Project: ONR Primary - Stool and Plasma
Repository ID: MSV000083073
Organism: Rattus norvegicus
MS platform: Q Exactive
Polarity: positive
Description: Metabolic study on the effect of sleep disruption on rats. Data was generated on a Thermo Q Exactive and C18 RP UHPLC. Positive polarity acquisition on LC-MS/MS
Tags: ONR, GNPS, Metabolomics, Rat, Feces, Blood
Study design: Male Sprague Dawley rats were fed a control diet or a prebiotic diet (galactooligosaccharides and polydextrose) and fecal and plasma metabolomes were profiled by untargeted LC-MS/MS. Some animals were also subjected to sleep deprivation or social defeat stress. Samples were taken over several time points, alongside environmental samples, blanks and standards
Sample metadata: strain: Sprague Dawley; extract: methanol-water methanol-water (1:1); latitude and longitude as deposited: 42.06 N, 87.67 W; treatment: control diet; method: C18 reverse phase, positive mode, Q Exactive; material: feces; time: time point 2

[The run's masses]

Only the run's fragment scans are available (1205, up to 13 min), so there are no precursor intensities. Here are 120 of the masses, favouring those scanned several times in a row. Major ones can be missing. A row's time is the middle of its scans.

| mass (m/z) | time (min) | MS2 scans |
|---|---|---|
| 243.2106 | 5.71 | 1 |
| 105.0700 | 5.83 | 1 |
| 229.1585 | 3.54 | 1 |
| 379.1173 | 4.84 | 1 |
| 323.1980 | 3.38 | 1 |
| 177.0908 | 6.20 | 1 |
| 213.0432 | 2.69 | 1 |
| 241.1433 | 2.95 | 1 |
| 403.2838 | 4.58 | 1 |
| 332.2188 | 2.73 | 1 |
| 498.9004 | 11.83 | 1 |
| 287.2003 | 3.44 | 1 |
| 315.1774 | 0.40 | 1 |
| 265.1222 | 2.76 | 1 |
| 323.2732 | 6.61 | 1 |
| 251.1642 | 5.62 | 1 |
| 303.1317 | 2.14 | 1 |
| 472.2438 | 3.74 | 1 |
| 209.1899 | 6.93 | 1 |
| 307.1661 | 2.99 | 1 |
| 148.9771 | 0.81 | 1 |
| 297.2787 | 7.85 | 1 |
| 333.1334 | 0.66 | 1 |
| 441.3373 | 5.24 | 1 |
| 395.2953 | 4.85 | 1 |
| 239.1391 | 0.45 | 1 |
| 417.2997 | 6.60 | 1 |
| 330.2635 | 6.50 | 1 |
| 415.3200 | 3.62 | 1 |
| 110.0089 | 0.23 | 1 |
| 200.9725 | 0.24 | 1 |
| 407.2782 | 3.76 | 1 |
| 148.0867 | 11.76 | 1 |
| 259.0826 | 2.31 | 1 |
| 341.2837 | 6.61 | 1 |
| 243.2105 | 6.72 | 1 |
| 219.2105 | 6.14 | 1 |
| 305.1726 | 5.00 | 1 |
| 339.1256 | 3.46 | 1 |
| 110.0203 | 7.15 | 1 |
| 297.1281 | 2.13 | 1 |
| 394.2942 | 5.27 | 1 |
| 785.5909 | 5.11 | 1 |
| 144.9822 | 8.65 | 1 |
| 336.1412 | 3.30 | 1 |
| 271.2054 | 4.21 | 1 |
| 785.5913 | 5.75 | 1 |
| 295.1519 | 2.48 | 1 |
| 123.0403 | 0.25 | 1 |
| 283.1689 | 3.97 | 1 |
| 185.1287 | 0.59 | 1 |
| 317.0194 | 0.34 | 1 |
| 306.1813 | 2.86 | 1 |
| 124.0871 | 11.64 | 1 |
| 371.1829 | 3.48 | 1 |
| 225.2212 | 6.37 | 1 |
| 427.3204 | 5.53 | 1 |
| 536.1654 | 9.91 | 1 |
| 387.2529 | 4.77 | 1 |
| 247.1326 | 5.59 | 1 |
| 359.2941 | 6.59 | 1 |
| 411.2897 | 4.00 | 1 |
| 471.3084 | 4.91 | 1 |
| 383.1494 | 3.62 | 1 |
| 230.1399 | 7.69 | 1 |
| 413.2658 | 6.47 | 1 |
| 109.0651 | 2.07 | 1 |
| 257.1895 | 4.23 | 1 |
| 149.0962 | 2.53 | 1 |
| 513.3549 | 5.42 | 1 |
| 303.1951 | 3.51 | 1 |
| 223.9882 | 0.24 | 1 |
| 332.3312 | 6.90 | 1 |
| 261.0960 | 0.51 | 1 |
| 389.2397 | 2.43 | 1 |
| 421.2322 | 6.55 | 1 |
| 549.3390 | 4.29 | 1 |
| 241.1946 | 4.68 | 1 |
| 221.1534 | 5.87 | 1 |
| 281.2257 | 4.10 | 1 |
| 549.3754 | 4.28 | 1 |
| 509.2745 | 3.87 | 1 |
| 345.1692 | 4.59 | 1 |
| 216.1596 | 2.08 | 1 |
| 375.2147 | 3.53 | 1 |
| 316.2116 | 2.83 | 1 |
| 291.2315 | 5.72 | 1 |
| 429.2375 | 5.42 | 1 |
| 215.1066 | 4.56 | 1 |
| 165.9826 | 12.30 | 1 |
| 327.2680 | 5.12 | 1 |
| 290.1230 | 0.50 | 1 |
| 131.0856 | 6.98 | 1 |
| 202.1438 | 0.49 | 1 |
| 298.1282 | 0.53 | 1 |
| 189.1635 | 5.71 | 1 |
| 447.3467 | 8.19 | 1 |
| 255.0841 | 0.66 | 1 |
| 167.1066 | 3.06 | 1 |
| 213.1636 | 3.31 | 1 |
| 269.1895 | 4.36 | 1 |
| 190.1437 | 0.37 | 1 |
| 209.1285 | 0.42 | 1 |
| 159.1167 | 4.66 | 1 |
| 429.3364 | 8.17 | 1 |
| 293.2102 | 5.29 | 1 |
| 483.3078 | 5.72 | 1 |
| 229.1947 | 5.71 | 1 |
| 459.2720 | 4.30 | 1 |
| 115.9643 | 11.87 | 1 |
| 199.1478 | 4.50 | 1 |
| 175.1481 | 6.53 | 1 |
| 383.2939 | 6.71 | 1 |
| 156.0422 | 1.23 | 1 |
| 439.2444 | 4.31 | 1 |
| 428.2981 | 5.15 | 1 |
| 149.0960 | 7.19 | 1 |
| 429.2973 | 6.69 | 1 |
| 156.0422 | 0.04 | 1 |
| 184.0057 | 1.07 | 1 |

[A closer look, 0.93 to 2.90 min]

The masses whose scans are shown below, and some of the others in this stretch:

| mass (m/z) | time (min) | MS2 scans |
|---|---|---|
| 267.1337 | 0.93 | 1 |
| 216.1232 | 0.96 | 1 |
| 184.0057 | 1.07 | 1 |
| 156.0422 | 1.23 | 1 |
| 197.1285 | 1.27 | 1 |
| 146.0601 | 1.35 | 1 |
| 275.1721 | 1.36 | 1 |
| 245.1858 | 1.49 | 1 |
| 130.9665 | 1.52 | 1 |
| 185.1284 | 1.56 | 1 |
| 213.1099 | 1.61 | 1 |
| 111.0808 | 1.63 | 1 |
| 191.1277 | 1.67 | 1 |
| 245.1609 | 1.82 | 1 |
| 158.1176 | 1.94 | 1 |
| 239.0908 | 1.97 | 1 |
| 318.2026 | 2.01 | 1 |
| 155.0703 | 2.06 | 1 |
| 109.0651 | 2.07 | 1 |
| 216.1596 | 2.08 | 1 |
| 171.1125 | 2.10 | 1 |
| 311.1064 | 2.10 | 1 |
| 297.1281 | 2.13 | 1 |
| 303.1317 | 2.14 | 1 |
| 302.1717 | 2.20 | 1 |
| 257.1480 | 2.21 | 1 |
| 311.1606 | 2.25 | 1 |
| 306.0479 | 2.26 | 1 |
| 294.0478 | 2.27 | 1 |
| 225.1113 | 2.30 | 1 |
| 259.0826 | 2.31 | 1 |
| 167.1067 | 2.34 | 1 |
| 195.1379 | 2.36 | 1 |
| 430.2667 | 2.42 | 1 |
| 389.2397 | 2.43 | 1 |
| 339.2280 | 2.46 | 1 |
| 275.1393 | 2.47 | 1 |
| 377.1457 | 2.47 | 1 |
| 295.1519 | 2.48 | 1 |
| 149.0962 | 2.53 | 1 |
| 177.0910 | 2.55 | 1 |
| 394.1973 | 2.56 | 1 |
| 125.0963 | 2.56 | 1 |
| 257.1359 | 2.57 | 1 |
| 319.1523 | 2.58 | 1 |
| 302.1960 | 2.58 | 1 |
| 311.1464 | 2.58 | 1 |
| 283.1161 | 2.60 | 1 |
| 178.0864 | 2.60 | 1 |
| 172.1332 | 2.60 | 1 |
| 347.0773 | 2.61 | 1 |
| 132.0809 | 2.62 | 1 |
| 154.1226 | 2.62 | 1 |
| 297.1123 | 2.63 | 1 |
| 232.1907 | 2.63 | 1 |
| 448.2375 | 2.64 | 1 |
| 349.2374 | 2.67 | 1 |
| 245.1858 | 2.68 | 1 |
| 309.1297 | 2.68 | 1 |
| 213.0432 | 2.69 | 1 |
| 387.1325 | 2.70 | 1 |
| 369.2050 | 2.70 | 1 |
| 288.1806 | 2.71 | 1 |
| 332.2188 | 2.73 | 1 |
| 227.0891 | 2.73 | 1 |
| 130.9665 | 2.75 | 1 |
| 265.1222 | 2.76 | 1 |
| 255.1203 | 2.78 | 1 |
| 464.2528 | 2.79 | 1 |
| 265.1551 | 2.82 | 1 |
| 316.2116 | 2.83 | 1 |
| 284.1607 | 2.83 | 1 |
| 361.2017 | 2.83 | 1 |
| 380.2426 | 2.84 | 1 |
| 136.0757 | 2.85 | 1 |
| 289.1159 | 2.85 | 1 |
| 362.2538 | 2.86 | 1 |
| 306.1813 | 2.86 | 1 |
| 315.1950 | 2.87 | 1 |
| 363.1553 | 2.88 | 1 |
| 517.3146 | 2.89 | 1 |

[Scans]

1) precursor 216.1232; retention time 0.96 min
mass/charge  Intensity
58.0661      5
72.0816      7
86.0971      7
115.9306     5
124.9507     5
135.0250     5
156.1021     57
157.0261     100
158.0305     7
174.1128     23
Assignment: Ion formula probably C10H18NO4+. Much of the strong signal is not assigned to this ion.

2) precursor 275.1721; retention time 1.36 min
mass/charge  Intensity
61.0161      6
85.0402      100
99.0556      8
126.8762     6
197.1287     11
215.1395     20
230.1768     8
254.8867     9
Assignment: Fragments with one fitting formula: 99.0556 C4H7N2O+, 85.0402 C3H5N2O+.

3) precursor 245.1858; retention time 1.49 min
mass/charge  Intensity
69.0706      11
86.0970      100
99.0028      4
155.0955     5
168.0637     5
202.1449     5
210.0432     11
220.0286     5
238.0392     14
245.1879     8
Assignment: C12H25N2O3+; most likely C12H24N2O3 as [M+H]+. No structure assigned. Estimated probability 0.88. Likely class: Carboxylic acids and derivatives.
Candidates for C12H24N2O3 [M+H]+, with the chance of each: H-Leu-Ile-OH, CCC(C)C(NC(=O)C(N)CC(C)C)C(=O)O: 0.17 | Leucylleucine, CC(C)CC(N)C(=O)NC(CC(C)C)C(=O)O: 0.10 | Isoleucylisoleucine, CCC(C)C(N)C(=O)NC(C(=O)O)C(C)CC: 0.09 | H-Ile-Leu-OH, CCC(C)C(N)C(=O)NC(CC(C)C)C(=O)O: 0.05 | 2-(2-aminohexanoylamino)-4-methylpentanoic acid, CCCCC(N)C(=O)NC(CC(C)C)C(=O)O: 0.04 | other: 0.55
Peak formulas, by exact mass: m/z 69.0706 C5H9+ loss of C7H16N2O3 | m/z 86.0970 C5H12N+ loss of C7H13NO3 | m/z 202.1449 C10H20NO3+ loss of C2H5N | m/z 245.1879 C12H25N2O3+ precursor

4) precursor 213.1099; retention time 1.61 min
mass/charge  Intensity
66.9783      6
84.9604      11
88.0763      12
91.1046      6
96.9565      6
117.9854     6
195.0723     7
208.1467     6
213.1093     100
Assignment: The ion is C9H18NaO4+. This ion alone may not settle the call.

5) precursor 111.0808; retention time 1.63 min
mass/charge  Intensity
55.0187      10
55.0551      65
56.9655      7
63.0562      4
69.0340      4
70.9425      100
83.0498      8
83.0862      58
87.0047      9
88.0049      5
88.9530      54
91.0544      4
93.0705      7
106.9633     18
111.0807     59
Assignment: The ion is C7H11O+.

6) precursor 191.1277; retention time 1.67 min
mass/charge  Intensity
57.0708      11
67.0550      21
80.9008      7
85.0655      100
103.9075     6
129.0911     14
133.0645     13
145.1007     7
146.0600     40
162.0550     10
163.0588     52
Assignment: C9H19O4+; most likely C9H18O4 as [M+H]+. No structure assigned. Estimated probability 0.74.
Peak formulas, by exact mass: m/z 57.0708 C4H9+ loss of C5H10O4 | m/z 67.0550 C5H7+ | m/z 85.0655 C5H9O+ loss of C4H10O3 | m/z 129.0911 C7H13O2+ loss of C2H6O2

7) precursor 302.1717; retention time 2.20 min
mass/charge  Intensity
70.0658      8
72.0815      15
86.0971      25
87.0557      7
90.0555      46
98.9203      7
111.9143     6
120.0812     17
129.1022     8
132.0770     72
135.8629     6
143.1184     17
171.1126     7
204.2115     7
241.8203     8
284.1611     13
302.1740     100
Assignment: Neutral losses: H2O to 284.1611. Fragments with one fitting formula: 143.1184 C7H15N2O+, 129.1022 C6H13N2O+, 120.0812 C8H10N+, 90.0555 C3H8NO2+, 87.0557 C3H7N2O+, 86.0971 C5H12N+. Tentative formulas, best first: C13H24N3O5+, score 0.48.

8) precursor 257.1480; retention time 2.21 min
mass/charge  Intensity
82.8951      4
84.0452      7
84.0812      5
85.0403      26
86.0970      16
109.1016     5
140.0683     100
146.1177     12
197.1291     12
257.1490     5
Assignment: Ion formula probably C10H22N2NaO4+. A better scan would help confirm this. Estimated probability 0.61.
Peak formulas, by exact mass: m/z 84.0452 C4H6NO+ | m/z 84.0812 C5H10N+ loss of C5H12NNaO4 | m/z 85.0403 C3H5N2O+ | m/z 86.0970 C5H12N+ loss of C5H10NNaO4 | m/z 109.1016 C8H13+ | m/z 140.0683 C5H11NNaO2+ loss of C5H11NO2 | m/z 146.1177 C7H16NO2+ loss of C3H6NNaO2 | m/z 197.1291 C10H17N2O2+ | m/z 257.1490 C10H22N2NaO4+ precursor

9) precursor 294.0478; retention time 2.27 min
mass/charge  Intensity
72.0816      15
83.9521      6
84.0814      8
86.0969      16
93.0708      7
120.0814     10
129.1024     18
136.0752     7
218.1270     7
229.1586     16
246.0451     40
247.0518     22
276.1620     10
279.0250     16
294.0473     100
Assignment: Neutral losses: CH4S to 246.0451. Fragments with one fitting formula: 129.1024 C6H13N2O+, 86.0969 C5H12N+, 84.0814 C5H10N+.

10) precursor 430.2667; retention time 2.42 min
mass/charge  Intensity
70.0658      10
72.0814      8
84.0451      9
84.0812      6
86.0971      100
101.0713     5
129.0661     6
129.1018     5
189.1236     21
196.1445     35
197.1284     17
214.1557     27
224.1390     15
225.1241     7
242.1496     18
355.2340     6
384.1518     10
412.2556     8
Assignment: C19H36N5O6+; most likely C19H35N5O6 as [M+H]+. No structure assigned. Estimated probability 0.90. Likely class: Polypeptides.
Candidates for C19H35N5O6 [M+H]+, with the chance of each: CC(C)CC(NC(=O)C(N)CCC(N)=O)C(=O)NC(CC(C)C)C(=O)NCC(=O)O: 0.17 | other: 0.83
Peak formulas, by exact mass: m/z 70.0658 C4H8N+ | m/z 72.0814 C4H10N+ | m/z 84.0451 C4H6NO+ | m/z 84.0812 C5H10N+ | m/z 86.0971 C5H12N+ | m/z 101.0713 C4H9N2O+ | m/z 129.0661 C5H9N2O2+ | m/z 129.1018 C6H13N2O+ | m/z 189.1236 C8H17N2O3+ | m/z 196.1445 C10H18N3O+ | m/z 197.1284 C10H17N2O2+ | m/z 214.1557 C10H20N3O2+ | m/z 224.1390 C11H18N3O2+ | m/z 225.1241 C11H17N2O3+ | m/z 242.1496 C11H20N3O3+ loss of C8H16N2O3 | m/z 355.2340 C17H31N4O4+ loss of C2H5NO2 | m/z 412.2556 C19H34N5O5+ loss of H2O

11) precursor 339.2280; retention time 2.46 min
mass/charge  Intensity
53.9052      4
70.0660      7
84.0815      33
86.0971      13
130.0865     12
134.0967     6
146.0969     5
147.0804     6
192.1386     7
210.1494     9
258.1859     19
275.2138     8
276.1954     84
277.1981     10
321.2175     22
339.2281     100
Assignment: Ion formula probably C18H31N2O4+. Estimated probability 0.64.
Candidates for C18H30N2O4 [M+H]+, with the chance of each: NC(CCCCn1cccc1CCCCCCCC(=O)O)C(=O)O (in silico): 0.16 | other: 0.84
Peak formulas, by exact mass: m/z 70.0660 C4H8N+ | m/z 84.0815 C5H10N+ | m/z 86.0971 C5H12N+ | m/z 130.0865 C6H12NO2+ | m/z 134.0967 C9H12N+ | m/z 146.0969 C10H12N+ loss of C8H19NO4 | m/z 147.0804 C10H11O+ loss of C8H20N2O3 | m/z 192.1386 C12H18NO+ loss of C6H13NO3 | m/z 210.1494 C12H20NO2+ loss of C6H11NO2 | m/z 258.1859 C17H24NO+ | m/z 321.2175 C18H29N2O3+ loss of H2O | m/z 339.2281 C18H31N2O4+ precursor

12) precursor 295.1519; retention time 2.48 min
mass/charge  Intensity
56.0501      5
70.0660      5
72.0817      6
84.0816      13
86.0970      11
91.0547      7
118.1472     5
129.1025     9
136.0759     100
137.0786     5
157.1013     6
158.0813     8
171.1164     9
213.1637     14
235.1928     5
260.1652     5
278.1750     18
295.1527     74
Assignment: Fragments with one fitting formula: 158.0813 C7H12NO3+, 157.1013 C12H13+, 136.0759 C8H10NO+, 129.1025 C6H13N2O+, 91.0547 C7H7+, 86.0970 C5H12N+.

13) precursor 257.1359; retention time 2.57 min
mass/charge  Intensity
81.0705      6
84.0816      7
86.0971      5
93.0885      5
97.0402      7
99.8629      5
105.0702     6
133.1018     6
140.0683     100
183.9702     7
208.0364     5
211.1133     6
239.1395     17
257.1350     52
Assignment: Fragments with one fitting formula: 133.1018 C10H13+, 105.0702 C8H9+, 97.0402 C4H5N2O+, 81.0705 C6H9+.

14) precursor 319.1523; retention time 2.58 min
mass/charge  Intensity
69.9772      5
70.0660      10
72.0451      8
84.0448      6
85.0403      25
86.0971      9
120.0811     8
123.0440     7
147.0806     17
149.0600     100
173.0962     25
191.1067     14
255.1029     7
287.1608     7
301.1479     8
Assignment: Neutral losses: C6H10O4 to 173.0962. Fragments with one fitting formula: 123.0440 C7H7O2+, 120.0811 C8H10N+, 86.0971 C5H12N+, 85.0403 C3H5N2O+, 84.0448 C4H6NO+, 72.0451 C3H6NO+.

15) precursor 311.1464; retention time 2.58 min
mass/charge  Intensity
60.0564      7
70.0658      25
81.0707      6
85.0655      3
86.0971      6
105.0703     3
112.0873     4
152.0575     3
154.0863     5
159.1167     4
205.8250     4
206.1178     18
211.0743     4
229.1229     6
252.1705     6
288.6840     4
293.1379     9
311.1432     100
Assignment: Fragments with one fitting formula: 154.0863 C8H12NO2+, 112.0873 C5H10N3+, 105.0703 C8H9+, 86.0971 C5H12N+, 85.0655 C5H9O+.

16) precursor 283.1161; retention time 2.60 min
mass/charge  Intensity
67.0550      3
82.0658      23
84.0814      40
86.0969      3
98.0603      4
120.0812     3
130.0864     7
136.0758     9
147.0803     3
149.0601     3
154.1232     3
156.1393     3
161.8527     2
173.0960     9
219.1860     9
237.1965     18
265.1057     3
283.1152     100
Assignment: Fragments with one fitting formula: 173.0960 C12H13O+, 136.0758 C8H10NO+, 130.0864 C6H12NO2+, 120.0812 C8H10N+, 98.0603 C5H8NO+, 86.0969 C5H12N+, 84.0814 C5H10N+, 82.0658 C5H8N+.

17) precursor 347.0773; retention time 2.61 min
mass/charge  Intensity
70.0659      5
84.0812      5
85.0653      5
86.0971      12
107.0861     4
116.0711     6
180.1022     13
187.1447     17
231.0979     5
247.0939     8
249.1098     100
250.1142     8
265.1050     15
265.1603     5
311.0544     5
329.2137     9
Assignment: Fragments with one fitting formula: 116.0711 C5H10NO2+, 86.0971 C5H12N+, 84.0812 C5H10N+.

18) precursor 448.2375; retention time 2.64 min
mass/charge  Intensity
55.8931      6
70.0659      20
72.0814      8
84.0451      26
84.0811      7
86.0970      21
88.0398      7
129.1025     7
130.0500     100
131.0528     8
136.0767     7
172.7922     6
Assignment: Fragments with one fitting formula: 130.0500 C5H8NO3+, 129.1025 C6H13N2O+, 88.0398 C3H6NO2+, 86.0970 C5H12N+, 84.0811 C5H10N+, 84.0451 C4H6NO+, 72.0814 C4H10N+. Tentative formulas, best first: C22H34N5O3S+, score 0.23.

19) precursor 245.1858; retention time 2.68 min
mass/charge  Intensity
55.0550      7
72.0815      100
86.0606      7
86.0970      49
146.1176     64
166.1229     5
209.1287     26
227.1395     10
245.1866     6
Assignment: Tentatively Isoleucylisoleucine, CCC(C)C(N)C(=O)NC(C(=O)O)C(C)CC or a related isomer (C12H24N2O3, [M+H]+). Estimated probability 0.57. Likely class: Carboxylic acids and derivatives.
Peak formulas, by exact mass: m/z 55.0550 C4H7+ loss of C8H18N2O3 | m/z 72.0815 C4H10N+ loss of C8H15NO3 | m/z 86.0606 C4H8NO+ loss of C8H17NO2 | m/z 86.0970 C5H12N+ loss of C7H13NO3 | m/z 146.1176 C7H16NO2+ loss of C5H9NO | m/z 166.1229 C10H16NO+ | m/z 245.1866 C12H25N2O3+ precursor

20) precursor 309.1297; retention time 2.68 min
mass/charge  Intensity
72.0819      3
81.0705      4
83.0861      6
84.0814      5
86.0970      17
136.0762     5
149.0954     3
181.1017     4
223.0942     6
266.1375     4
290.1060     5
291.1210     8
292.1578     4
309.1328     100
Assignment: Neutral losses: H2O to 291.1210. Fragments with one fitting formula: 86.0970 C5H12N+, 84.0814 C5H10N+, 83.0861 C6H11+, 81.0705 C6H9+. Tentative formulas, best first: C12H25N2O3S2+, score 0.20.

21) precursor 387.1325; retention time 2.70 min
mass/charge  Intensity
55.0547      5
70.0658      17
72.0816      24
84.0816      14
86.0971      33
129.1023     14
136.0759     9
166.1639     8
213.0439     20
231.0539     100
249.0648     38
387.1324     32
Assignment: Fragments with one fitting formula: 136.0759 C8H10NO+, 129.1023 C6H13N2O+, 86.0971 C5H12N+, 55.0547 C4H7+.

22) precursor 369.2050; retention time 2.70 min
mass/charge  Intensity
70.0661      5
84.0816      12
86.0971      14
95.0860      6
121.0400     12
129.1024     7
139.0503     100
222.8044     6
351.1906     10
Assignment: Fragments with one fitting formula: 139.0503 C6H7N2O2+, 129.1024 C6H13N2O+, 95.0860 C7H11+, 86.0971 C5H12N+. Tentative formulas, best first: C18H30ClN4O2+, score 0.14.

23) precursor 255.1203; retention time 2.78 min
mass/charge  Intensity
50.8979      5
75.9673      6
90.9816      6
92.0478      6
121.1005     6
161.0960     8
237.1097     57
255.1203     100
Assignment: Ion formula probably C11H20NaO5+. A better scan would help confirm this. Estimated probability 0.80.
Peak formulas, by exact mass: m/z 121.1005 C9H13+ | m/z 161.0960 C11H13O+ | m/z 237.1097 C11H18NaO4+ loss of H2O | m/z 255.1203 C11H20NaO5+ precursor

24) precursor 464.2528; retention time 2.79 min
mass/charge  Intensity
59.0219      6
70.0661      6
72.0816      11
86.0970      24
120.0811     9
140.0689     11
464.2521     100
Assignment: Ion formula probably C25H35N3NaO4+. This ion alone may not settle the call. Estimated probability 0.67.
Peak formulas, by exact mass: m/z 70.0661 C4H8N+ | m/z 72.0816 C4H10N+ | m/z 86.0970 C5H12N+ | m/z 120.0811 C8H10N+ | m/z 140.0689 C5H11NNaO2+ | m/z 464.2521 C25H35N3NaO4+ precursor

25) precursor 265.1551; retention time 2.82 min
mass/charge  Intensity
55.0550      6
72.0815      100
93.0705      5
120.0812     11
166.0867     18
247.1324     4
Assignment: [M+H]+ of C14H20N2O3; probably Valylphenylalanine, CC(C)C(N)C(=O)NC(Cc1ccccc1)C(=O)O or a near isomer. Estimated probability 0.84. Likely class: Carboxylic acids and derivatives.
Candidates for C14H20N2O3 [M+H]+, with the chance of each: Valylphenylalanine, CC(C)C(N)C(=O)NC(Cc1ccccc1)C(=O)O: 0.41 | other: 0.59
Peak formulas, by exact mass: m/z 55.0550 C4H7+ | m/z 72.0815 C4H10N+ loss of C10H11NO3 | m/z 93.0705 C7H9+ loss of C7H12N2O3 | m/z 120.0812 C8H10N+ loss of C6H11NO3 | m/z 166.0867 C9H12NO2+ loss of C5H9NO

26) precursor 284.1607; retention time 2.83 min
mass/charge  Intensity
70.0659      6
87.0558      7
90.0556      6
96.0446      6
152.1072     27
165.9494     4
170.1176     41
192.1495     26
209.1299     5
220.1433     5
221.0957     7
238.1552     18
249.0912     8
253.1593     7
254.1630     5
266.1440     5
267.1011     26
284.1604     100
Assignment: Neutral losses: CH2O2 to 238.1552, C2H5NO2 to 209.1299. Fragments with one fitting formula: 170.1176 C9H16NO2+, 152.1072 C9H14NO+, 96.0446 C5H6NO+, 90.0556 C3H8NO2+, 87.0558 C3H7N2O+. Tentative formulas, best first: C13H22N3O4+, score 0.48.

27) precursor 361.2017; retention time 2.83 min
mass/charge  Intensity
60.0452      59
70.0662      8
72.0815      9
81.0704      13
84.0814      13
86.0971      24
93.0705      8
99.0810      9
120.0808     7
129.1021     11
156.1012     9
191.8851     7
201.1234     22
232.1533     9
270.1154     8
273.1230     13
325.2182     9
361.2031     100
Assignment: Fragments with one fitting formula: 129.1021 C6H13N2O+, 120.0808 C8H10N+, 99.0810 C6H11O+, 93.0705 C7H9+, 86.0971 C5H12N+, 84.0814 C5H10N+, 81.0704 C6H9+.

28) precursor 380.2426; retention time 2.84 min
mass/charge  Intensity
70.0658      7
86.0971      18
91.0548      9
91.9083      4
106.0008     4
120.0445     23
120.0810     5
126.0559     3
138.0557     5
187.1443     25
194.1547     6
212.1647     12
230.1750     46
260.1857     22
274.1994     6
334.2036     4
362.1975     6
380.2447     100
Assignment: Ion formula probably C21H34NO5+. A better scan would help confirm this. Estimated probability 0.78.
Peak formulas, by exact mass: m/z 70.0658 C4H8N+ | m/z 86.0971 C5H12N+ | m/z 91.0548 C7H7+ | m/z 120.0445 C7H6NO+ | m/z 120.0810 C8H10N+ | m/z 126.0559 C6H8NO2+ | m/z 138.0557 C7H8NO2+ | m/z 194.1547 C12H20NO+ loss of C9H14O4 | m/z 212.1647 C12H22NO2+ loss of C9H12O3 | m/z 230.1750 C12H24NO3+ loss of C9H10O2 | m/z 260.1857 C13H26NO4+ loss of C8H8O | m/z 380.2447 C21H34NO5+ precursor

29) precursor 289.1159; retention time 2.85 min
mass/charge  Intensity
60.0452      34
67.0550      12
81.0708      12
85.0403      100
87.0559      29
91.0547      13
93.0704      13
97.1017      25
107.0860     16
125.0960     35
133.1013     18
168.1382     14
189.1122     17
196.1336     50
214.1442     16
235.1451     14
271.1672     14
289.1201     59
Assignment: Fragments with one fitting formula: 133.1013 C10H13+, 125.0960 C8H13O+, 107.0860 C8H11+, 97.1017 C7H13+, 93.0704 C7H9+, 91.0547 C7H7+, 87.0559 C3H7N2O+, 85.0403 C3H5N2O+.

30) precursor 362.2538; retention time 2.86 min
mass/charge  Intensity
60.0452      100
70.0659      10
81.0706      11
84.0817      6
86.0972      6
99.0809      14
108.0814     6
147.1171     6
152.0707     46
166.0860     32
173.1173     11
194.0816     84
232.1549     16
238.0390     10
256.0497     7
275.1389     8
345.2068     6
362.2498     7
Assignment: Fragments with one fitting formula: 173.1173 C9H17O3+, 152.0707 C8H10NO2+, 147.1171 C11H15+, 108.0814 C7H10N+, 99.0809 C6H11O+, 81.0706 C6H9+.

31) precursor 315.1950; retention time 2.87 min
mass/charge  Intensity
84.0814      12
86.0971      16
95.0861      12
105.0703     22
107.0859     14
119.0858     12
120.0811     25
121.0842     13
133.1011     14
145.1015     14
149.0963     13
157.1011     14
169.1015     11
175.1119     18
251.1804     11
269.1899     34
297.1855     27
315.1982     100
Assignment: Neutral losses: H2O to 297.1855, CH2O2 to 269.1899, CH2O2 + H2O to 251.1804. Fragments with one fitting formula: 169.1015 C13H13+, 157.1011 C12H13+, 149.0963 C10H13O+, 145.1015 C11H13+, 133.1011 C10H13+, 120.0811 C8H10N+, 119.0858 C9H11+, 107.0859 C8H11+, 105.0703 C8H9+, 95.0861 C7H11+, 84.0814 C5H10N+.

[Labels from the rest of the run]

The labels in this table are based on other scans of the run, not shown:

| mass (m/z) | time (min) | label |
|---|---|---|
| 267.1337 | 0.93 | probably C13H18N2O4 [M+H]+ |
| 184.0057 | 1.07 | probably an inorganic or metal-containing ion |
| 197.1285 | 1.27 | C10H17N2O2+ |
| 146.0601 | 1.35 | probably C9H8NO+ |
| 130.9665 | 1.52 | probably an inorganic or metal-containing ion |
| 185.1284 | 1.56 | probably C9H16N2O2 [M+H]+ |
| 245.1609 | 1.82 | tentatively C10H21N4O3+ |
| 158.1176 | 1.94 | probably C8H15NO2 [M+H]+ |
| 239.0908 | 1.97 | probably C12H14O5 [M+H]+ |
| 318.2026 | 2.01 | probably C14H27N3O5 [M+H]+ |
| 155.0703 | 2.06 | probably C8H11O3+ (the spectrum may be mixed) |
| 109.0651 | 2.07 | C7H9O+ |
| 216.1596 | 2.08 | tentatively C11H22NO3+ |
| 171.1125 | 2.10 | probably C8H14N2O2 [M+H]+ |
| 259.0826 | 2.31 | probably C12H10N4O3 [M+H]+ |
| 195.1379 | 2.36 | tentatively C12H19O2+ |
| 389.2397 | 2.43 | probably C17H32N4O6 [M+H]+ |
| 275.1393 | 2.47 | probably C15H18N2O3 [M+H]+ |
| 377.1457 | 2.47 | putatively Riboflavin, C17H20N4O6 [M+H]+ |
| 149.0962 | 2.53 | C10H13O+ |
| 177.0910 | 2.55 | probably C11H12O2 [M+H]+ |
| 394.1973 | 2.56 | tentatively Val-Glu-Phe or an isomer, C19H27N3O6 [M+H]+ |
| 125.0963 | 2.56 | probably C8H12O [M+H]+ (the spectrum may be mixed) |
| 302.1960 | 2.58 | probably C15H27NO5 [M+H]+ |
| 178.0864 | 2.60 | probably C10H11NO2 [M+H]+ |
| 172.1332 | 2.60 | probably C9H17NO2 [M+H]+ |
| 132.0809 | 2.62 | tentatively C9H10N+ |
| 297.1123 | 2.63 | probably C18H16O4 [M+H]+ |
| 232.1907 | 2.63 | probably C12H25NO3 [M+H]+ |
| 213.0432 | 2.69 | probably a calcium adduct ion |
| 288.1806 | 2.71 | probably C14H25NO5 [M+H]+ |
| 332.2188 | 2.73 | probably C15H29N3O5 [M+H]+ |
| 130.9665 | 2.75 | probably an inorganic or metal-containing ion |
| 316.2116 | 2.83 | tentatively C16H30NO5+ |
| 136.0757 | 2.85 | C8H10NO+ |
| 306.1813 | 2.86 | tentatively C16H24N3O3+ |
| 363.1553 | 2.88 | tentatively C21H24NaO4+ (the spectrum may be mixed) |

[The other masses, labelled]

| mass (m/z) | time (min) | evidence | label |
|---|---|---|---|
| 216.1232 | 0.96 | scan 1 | tentatively C10H18NO4+ (the spectrum may be mixed) |
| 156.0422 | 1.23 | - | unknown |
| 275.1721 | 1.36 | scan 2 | unknown |
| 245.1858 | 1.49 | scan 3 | probably C12H24N2O3 [M+H]+ |
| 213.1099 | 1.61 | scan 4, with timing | probably [M+Na]+ of the molecule that gives 191.1277 (C9H18O4) |
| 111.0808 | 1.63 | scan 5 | probably C7H11O+ |
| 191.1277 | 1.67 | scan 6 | probably C9H18O4 [M+H]+ |
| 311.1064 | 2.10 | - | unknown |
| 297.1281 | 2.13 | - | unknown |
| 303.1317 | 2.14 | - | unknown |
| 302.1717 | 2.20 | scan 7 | unknown |
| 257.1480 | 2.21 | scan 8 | tentatively C10H22N2NaO4+ |
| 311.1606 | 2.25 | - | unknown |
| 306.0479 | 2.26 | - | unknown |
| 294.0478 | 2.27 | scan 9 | unknown |
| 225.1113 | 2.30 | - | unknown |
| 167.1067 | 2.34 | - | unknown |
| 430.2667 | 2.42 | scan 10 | probably C19H35N5O6 [M+H]+ |
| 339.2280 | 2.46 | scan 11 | tentatively C18H31N2O4+ |
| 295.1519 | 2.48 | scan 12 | unknown |
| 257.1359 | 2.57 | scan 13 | unknown |
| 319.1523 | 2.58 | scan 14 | unknown |
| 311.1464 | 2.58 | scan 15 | unknown |
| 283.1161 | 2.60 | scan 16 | unknown |
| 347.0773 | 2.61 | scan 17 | unknown |
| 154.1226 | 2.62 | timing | probably [M+H-H2O]+ of the molecule that gives 172.1332 (C9H17NO2) |
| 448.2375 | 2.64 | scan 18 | unknown |
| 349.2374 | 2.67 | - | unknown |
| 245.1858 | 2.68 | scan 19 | tentatively Isoleucylisoleucine or an isomer, C12H24N2O3 [M+H]+ |
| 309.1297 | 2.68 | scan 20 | unknown |
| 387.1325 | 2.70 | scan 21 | unknown |
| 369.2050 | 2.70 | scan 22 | unknown |
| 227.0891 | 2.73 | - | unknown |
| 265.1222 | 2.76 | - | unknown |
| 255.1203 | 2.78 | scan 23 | tentatively C11H20NaO5+ |
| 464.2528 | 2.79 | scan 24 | tentatively C25H35N3NaO4+ |
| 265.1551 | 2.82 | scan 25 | likely Valylphenylalanine or an isomer, C14H20N2O3 [M+H]+ |
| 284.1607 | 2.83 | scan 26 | unknown |
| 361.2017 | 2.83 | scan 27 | unknown |
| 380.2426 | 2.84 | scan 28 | tentatively C21H34NO5+ |
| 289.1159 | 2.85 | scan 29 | unknown |
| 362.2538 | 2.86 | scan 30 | unknown |
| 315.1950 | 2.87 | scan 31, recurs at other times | unknown (perhaps background, or a peak's tail) |
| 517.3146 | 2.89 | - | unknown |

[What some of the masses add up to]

- At 1.67 min, 2 masses probably come from one molecule, C9H18O4: 191.1277 [M+H]+ and 213.1099 [M+Na]+.
- At 2.60 min, 2 masses probably come from one molecule, C9H17NO2: 172.1332 [M+H]+ and 154.1226 [M+H-H2O]+.